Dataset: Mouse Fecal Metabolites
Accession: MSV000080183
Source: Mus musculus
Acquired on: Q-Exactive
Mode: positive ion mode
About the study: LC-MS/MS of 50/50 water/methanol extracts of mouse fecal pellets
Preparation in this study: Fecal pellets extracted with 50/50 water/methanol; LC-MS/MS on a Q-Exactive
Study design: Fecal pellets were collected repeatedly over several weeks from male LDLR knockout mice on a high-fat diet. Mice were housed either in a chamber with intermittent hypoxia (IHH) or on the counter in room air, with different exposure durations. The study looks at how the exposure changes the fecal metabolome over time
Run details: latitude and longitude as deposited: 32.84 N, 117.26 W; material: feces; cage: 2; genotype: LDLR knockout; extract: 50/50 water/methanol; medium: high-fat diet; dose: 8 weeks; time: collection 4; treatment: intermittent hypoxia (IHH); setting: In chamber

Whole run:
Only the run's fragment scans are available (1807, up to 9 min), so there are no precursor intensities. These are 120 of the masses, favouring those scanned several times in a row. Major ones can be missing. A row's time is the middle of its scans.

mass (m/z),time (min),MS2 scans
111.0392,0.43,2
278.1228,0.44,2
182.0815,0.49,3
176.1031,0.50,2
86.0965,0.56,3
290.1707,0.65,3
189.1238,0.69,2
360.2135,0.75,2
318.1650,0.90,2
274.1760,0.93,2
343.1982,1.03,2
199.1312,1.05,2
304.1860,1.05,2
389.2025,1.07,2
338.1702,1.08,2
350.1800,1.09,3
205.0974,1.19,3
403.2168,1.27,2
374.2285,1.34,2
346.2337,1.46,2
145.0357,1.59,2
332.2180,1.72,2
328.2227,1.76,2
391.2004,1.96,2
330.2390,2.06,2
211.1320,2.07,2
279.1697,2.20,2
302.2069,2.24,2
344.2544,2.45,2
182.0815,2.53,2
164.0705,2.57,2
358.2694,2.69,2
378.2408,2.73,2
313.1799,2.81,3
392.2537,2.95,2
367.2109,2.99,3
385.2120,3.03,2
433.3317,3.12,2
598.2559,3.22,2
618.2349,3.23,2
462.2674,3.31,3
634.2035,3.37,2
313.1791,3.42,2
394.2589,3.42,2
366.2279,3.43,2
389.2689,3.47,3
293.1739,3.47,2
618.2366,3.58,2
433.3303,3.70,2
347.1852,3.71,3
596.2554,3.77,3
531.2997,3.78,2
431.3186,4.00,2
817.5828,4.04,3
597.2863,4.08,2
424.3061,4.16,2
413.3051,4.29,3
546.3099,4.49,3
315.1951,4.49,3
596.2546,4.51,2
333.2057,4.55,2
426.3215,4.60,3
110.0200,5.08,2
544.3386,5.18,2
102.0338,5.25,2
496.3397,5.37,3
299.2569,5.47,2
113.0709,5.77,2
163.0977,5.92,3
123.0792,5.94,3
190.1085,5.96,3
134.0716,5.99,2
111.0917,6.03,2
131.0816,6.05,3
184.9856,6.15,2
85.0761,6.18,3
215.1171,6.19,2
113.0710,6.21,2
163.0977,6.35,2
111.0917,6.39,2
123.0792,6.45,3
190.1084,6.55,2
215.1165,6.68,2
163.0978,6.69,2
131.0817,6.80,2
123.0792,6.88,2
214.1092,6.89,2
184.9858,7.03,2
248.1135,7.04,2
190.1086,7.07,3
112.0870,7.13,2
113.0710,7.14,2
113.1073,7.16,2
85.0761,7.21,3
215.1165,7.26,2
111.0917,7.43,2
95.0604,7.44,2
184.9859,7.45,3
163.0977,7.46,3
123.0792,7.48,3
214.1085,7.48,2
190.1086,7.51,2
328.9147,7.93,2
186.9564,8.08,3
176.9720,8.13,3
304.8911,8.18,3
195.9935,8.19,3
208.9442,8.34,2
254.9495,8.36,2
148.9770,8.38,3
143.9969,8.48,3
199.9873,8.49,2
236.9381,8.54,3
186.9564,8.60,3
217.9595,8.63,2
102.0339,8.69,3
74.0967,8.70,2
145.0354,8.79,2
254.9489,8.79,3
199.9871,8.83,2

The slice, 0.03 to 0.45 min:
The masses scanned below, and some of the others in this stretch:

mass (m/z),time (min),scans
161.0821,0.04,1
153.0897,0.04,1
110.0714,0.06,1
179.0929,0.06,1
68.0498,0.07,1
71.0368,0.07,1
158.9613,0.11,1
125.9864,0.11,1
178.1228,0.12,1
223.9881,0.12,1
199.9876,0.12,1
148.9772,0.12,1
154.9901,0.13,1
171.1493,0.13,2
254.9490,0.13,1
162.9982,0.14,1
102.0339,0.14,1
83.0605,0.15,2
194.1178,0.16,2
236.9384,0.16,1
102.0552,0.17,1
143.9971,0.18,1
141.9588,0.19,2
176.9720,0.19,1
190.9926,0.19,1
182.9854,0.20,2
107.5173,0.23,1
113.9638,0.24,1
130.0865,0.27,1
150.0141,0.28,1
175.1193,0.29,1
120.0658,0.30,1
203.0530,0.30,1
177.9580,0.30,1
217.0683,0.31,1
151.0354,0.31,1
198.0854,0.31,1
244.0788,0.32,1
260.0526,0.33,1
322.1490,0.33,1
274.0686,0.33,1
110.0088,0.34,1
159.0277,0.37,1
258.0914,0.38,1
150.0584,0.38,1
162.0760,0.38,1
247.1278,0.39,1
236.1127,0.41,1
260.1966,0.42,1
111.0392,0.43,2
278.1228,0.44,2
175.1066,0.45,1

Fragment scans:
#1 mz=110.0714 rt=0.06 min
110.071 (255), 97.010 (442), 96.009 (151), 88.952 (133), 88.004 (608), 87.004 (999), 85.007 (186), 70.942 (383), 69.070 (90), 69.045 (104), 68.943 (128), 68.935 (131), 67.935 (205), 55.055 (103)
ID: The ion is C5H8N3+. A better scan would help confirm this. Much of the strong signal is not assigned to this ion.

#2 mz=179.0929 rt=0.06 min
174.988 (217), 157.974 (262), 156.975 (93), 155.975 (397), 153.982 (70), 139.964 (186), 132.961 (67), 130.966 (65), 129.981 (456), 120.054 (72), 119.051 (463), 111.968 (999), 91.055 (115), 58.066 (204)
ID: Ion formula probably C8H11N4O+. A better scan would help confirm this. Much of the strong signal is not assigned to this ion.

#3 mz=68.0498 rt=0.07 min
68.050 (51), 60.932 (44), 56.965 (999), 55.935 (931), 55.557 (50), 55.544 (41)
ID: Ion formula probably C4H6N+. May be an in-source fragment. Much of the strong signal is not assigned to this ion.

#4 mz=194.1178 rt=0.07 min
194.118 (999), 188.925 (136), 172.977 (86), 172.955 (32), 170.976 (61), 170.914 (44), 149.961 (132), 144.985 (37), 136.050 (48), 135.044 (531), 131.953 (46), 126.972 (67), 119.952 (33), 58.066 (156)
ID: Ion C11H16NO2+, likely [M+H]+ of C11H15NO2; structure open. Estimated probability 0.86.
Assigned peaks: 58.066: C3H8N+ (loss of C8H8O2) | 135.044: C8H7O2+ (loss of C3H9N) | 194.118: precursor

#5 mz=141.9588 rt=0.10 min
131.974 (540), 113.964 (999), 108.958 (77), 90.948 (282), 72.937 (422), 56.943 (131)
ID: Reads as inorganic or metal-containing ion. Estimated probability 0.80.

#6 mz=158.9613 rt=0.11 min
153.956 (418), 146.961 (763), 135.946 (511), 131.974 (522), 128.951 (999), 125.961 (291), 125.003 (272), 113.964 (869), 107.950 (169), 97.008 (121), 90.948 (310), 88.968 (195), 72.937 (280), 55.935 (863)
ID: Reads as salt cluster ion. Estimated probability 0.80.

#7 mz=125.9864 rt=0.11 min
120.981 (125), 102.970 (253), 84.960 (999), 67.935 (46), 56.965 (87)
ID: Probably not a sample metabolite as such: calcium adduct ion, CaC3H4NO2+. Estimated probability 0.65.

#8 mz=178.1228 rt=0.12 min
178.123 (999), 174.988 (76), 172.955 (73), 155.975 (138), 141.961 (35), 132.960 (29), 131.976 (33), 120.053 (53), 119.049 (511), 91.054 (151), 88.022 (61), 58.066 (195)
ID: The ion is C11H16NO+. A better scan would help confirm this. Estimated probability 0.97.
Structure candidates for C11H16NO [M]+, most likely first: 0.25 (2-formylphenyl)methyl-trimethylazanium, C[N+](C)(C)Cc1ccccc1C=O | 0.20 (3-formylphenyl)methyl-trimethylazanium, C[N+](C)(C)Cc1cccc(C=O)c1 | 0.09 trimethyl(phenacyl)azanium, C[N+](C)(C)CC(=O)c1ccccc1 | 0.46 not listed
Assigned peaks: 58.066: C3H8N+ (loss of C8H8O) | 91.054: C7H7+ (loss of C4H9NO) | 119.049: C8H7O+ (loss of C3H9N) | 178.123: precursor

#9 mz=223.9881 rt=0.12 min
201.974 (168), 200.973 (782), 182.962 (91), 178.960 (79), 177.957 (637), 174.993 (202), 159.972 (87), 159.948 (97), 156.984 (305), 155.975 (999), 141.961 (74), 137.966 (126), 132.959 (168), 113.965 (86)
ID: Reads as inorganic or metal-containing ion. Estimated probability 0.80.

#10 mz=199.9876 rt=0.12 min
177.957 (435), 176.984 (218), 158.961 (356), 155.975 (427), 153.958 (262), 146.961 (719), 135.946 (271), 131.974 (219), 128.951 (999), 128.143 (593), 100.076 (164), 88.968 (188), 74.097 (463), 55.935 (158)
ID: Reads as inorganic or metal-containing ion. A better scan would help confirm this. Estimated probability 0.78.

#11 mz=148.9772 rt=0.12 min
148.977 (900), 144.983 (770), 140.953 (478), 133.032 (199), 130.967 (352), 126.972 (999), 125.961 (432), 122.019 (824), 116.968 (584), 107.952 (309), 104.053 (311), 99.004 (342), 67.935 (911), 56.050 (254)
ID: Reads as inorganic or metal-containing ion. Estimated probability 0.80.

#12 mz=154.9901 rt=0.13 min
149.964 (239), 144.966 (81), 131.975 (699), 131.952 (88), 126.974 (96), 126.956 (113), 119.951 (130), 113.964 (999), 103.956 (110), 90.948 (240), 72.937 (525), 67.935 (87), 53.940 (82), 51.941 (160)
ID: Reads as inorganic or metal-containing ion. Estimated probability 0.80.

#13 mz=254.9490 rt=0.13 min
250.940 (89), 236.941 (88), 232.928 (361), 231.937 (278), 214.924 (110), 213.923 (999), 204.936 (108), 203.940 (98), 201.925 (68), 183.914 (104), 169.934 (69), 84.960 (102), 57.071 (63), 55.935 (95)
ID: Reads as inorganic or metal-containing ion. Estimated probability 0.80.

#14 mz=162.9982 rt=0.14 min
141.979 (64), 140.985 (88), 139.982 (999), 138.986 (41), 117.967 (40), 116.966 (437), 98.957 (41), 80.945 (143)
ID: Reads as inorganic or metal-containing ion. Estimated probability 0.80.

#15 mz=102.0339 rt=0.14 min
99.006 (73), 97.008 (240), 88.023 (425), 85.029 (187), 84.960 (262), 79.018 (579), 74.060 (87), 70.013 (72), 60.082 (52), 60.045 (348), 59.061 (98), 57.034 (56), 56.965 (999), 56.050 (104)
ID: By mass alone: 57.034 C3H5O+.

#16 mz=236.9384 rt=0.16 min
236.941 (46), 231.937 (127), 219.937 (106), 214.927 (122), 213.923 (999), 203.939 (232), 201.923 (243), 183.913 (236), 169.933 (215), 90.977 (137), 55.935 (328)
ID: Reads as inorganic or metal-containing ion. Estimated probability 0.80.

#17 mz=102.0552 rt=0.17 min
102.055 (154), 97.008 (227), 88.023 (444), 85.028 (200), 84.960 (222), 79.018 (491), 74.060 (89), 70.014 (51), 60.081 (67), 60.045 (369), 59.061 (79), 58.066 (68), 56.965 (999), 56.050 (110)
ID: Ion formula probably C4H8NO2+. Much of the strong signal is not assigned to this ion.

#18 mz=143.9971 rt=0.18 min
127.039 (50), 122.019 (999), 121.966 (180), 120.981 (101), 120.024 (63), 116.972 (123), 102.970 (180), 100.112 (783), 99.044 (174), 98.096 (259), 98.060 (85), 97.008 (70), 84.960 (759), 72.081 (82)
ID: Reads as inorganic or metal-containing ion. A better scan would help confirm this. Estimated probability 0.74.

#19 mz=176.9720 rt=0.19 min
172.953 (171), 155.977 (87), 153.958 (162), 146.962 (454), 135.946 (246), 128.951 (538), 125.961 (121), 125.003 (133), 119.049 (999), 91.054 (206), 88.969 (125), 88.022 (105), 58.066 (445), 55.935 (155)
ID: Reads as inorganic or metal-containing ion. Estimated probability 0.80.

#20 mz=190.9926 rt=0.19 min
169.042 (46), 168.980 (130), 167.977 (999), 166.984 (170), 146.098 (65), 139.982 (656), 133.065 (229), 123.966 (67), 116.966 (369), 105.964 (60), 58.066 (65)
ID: Reads as inorganic or metal-containing ion. Estimated probability 0.80.

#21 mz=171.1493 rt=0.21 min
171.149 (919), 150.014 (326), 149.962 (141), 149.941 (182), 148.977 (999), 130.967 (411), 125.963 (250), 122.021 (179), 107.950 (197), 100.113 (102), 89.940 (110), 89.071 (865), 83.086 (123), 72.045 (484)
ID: Ion formula probably C9H19N2O+. Much of the strong signal is not assigned to this ion.

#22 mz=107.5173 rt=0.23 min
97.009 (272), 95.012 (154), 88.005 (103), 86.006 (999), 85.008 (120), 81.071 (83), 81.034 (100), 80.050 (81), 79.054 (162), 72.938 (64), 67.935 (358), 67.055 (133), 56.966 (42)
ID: Unassigned.

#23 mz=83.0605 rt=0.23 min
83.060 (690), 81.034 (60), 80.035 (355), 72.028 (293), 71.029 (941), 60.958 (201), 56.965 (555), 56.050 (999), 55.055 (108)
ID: The ion is C4H7N2+. A better scan would help confirm this. Much of the strong signal is not assigned to this ion.

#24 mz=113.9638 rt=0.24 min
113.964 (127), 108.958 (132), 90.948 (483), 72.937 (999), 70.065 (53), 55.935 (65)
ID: Probably not a sample metabolite as such: iron adduct ion, FeC2H4NO+. Estimated probability 0.97.

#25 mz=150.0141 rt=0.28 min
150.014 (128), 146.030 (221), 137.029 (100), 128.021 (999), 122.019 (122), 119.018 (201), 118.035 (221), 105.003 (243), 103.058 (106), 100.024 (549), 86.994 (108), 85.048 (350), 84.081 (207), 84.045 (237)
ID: Precursor loses CO to 122.019.

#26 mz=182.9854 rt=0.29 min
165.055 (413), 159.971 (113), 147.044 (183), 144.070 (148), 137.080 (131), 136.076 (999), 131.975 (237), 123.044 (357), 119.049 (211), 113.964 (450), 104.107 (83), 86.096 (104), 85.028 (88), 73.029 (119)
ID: Probably not a sample metabolite as such: iron adduct ion, FeC5H7N2O2+. A better scan would help confirm this. Estimated probability 0.76.

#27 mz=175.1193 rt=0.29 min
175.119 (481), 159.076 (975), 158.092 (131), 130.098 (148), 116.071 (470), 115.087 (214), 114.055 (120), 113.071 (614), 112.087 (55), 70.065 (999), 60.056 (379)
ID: Likely Arginine, NC(N)=NCCCC(N)C(=O)O (C6H14N4O2, [M+H]+). Estimated probability 0.88. Class: Carboxylic acids and derivatives.
Structure candidates for C6H14N4O2 [M+H]+, most likely first: 0.88 Arginine, NC(N)=NCCCC(N)C(=O)O | 0.12 not listed
Assigned peaks: 70.065: C4H8N+ (loss of C2H7N3O2) | 112.087: C5H10N3+ (loss of CH5NO2) | 113.071: C5H9N2O+ (loss of CH6N2O) | 114.055: C5H8NO2+ (loss of CH7N3) | 115.087: C5H11N2O+ (loss of CH4N2O) | 116.071: C5H10NO2+ from *CCCC(N)C(=O)O | 130.098: C5H12N3O+ (loss of CH3NO) | 158.092: C6H12N3O2+ (loss of NH3) | 175.119: precursor

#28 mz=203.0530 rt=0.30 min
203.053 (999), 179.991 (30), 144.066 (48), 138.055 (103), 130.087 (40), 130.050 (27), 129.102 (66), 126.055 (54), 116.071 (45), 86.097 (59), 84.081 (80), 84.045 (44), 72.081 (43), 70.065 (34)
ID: By mass alone: 130.050 C5H8NO3+, 84.045 C4H6NO+.

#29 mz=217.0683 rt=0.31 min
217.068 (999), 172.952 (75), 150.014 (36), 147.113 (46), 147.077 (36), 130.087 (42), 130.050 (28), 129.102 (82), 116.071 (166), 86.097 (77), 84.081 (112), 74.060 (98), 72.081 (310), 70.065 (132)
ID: By mass alone: 74.060 C3H8NO+, 70.065 C4H8N+.

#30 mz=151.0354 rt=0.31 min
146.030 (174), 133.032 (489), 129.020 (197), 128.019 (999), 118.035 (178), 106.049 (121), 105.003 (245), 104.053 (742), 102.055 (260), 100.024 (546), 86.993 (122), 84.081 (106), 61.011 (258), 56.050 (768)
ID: Unknown.

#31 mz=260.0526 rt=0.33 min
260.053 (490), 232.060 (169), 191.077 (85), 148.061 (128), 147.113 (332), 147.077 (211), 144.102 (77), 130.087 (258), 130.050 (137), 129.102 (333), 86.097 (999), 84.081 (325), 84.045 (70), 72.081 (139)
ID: Ion formula probably C8H15KNO6+. Another ion of the same compound would help confirm this. Estimated probability 0.65.
Assigned peaks: 72.081: C4H10N+ (loss of C4H5KO6) | 84.045: C4H6NO+ (loss of C4H9KO5) | 84.081: C5H10N+ (loss of C3H5KO6) | 86.097: C5H12N+ (loss of C3H3KO6) | 130.050: C5H8NO3+ (loss of C3H7KO3) | 130.087: C6H12NO2+ (loss of C2H3KO4) | 148.061: C5H10NO4+ (loss of C3H5KO2) | 260.053: precursor

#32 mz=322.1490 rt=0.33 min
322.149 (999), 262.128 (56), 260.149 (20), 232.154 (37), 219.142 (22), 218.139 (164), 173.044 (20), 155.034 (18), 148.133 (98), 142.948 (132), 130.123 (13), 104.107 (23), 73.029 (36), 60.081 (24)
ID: Ion formula probably C13H24NO8+. Estimated probability 0.75.
Assigned peaks: 60.081: C3H10N+ | 73.029: C3H5O2+ | 104.107: C5H14NO+ | 130.123: C7H16NO+ (loss of C6H8O7) | 148.133: C7H18NO2+ (loss of C6H6O6) | 155.034: C7H7O4+ | 173.044: C7H9O5+ (loss of C6H15NO3) | 218.139: C10H20NO4+ (loss of C3H4O4) | 232.154: C11H22NO4+ (loss of C2H2O4) | 260.149: C12H22NO5+ (loss of CH2O3) | 262.128: C11H20NO6+ (loss of C2H4O2) | 322.149: precursor

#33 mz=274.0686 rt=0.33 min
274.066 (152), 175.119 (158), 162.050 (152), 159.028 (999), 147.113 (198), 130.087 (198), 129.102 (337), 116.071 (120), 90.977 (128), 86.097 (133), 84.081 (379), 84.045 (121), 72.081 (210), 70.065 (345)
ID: [M+K]+ of C9H17NO6; a weak lead is Methyl 2-acetamido-2-deoxy-glucopyranoside, COC1OC(CO)C(O)C(O)C1NC(C)=O or something close to it. Estimated probability 0.61. Class: Organooxygen compounds. Another ion of the same compound would help confirm this.
Assigned peaks: 70.065: C4H8N+ | 72.081: C4H10N+ | 84.045: C4H6NO+ (loss of C5H11KO5) | 84.081: C5H10N+ (loss of C4H7KO6) | 86.097: C5H12N+ (loss of C4H5KO6) | 116.071: C5H10NO2+ (loss of C4H7KO4) | 130.087: C6H12NO2+ (loss of C3H5KO4) | 159.028: C6H7O5+ | 274.066: precursor

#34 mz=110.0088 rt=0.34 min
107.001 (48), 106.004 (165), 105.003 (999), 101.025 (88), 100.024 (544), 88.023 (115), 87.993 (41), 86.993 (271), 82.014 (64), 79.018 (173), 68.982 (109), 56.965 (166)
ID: Probably not a sample metabolite as such: magnesium adduct ion, MgC3H4NO2+. Estimated probability 0.96.

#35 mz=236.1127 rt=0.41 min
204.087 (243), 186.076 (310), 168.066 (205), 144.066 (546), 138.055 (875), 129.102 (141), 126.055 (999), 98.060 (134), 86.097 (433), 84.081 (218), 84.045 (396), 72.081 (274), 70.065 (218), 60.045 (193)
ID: Elutes with scan 33, and the two masses fit one molecule, C9H17NO6, as [M+K]+ there and [M+H]+ here. [M+H]+ of C9H17NO6; a weak lead is Methyl 2-acetamido-2-deoxy-glucopyranoside, COC1OC(CO)C(O)C(O)C1NC(C)=O or something close to it. Estimated probability 0.69.
Structure candidates for C9H17NO6 [M+H]+, most likely first: 0.21 Methyl 2-acetamido-2-deoxy-glucopyranoside, COC1OC(CO)C(O)C(O)C1NC(C)=O | 0.03 COC1C(O)C(CO)OC(O)C1NC(C)=O | 0.76 not listed
Assigned peaks: 60.045: C2H6NO+ (loss of C7H12O5) | 70.065: C4H8N+ (loss of C5H10O6) | 72.081: C4H10N+ (loss of C5H8O6) | 84.045: C4H6NO+ (loss of C5H12O5) | 84.081: C5H10N+ (loss of C4H8O6) | 86.097: C5H12N+ (loss of C4H6O6) | 98.060: C5H8NO+ (loss of C4H10O5) | 126.055: C6H8NO2+ | 138.055: C7H8NO2+ | 144.066: C6H10NO3+ (loss of C3H8O3) | 168.066: C8H10NO3+ | 186.076: C8H12NO4+ | 204.087: C8H14NO5+ (loss of CH4O)

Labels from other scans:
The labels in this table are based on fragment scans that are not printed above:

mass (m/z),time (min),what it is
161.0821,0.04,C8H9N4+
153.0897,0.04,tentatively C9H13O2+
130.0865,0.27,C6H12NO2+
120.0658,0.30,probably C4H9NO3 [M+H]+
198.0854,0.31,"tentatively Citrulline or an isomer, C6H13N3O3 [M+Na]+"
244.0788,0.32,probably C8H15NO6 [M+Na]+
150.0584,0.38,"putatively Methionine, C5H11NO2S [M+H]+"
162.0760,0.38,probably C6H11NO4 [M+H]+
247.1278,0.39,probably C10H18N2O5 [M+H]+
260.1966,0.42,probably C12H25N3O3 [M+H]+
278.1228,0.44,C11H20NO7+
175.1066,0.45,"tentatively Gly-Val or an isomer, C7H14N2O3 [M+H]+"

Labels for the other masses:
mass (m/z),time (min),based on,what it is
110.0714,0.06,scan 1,probably C5H8N3+ (the spectrum may be mixed)
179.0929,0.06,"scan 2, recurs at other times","tentatively C8H11N4O+ (the spectrum may be mixed) (perhaps background, or a peak's tail)"
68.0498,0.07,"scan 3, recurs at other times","tentatively C4H6N+ (the spectrum may be mixed) (perhaps background, or a peak's tail)"
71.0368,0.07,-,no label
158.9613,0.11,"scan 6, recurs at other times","probably a salt cluster ion (perhaps background, or a peak's tail)"
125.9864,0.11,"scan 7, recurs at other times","probably a calcium adduct ion (perhaps background, or a peak's tail)"
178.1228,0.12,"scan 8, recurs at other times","probably C11H16NO+ (perhaps background, or a peak's tail)"
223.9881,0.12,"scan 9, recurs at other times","probably an inorganic or metal-containing ion (perhaps background, or a peak's tail)"
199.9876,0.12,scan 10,probably an inorganic or metal-containing ion
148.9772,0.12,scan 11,probably an inorganic or metal-containing ion
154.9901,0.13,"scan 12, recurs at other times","probably an inorganic or metal-containing ion (perhaps background, or a peak's tail)"
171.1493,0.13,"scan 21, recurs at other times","tentatively C9H19N2O+ (the spectrum may be mixed) (perhaps background, or a peak's tail)"
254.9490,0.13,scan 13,probably an inorganic or metal-containing ion
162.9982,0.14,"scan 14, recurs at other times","probably an inorganic or metal-containing ion (perhaps background, or a peak's tail)"
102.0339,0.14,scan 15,no label
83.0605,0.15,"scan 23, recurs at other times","probably C4H7N2+ (the spectrum may be mixed) (perhaps background, or a peak's tail)"
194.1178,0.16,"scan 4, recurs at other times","probably C11H15NO2 [M+H]+ (perhaps background, or a peak's tail)"
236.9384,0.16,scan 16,probably an inorganic or metal-containing ion
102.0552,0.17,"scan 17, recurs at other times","tentatively C4H8NO2+ (the spectrum may be mixed) (perhaps background, or a peak's tail)"
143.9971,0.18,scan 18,probably an inorganic or metal-containing ion
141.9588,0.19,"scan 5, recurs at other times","probably an inorganic or metal-containing ion (perhaps background, or a peak's tail)"
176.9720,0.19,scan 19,probably an inorganic or metal-containing ion
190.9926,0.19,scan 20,probably an inorganic or metal-containing ion
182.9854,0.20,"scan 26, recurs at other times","probably an iron adduct ion (perhaps background, or a peak's tail)"
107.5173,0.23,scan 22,no label
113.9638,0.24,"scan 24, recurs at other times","probably an iron adduct ion (perhaps background, or a peak's tail)"
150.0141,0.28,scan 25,no label
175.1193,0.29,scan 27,"likely Arginine, C6H14N4O2 [M+H]+"
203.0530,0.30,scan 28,no label
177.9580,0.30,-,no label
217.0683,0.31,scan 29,no label
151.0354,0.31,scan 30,no label
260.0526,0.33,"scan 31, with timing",probably [M+K]+ of the molecule that gives 244.0788 (C8H15NO6)
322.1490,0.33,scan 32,tentatively C13H24NO8+
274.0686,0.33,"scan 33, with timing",probably [M+K]+ of the molecule that gives 236.1127 (tentatively Methyl 2-acetamido-2-deoxy-glucopyranoside or an isomer)
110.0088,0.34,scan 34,probably a magnesium adduct ion
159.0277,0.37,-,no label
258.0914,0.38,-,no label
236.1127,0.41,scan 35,"tentatively Methyl 2-acetamido-2-deoxy-glucopyranoside or an isomer, C9H17NO6 [M+H]+"
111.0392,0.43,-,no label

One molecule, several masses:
- At 0.32 min, 2 masses probably come from one molecule, C8H15NO6: 244.0788 [M+Na]+ and 260.0526 [M+K]+.
- At 0.41 min, 2 masses probably come from one molecule, tentatively Methyl 2-acetamido-2-deoxy-glucopyranoside or an isomer (C9H17NO6): 236.1127 [M+H]+ and 274.0686 [M+K]+.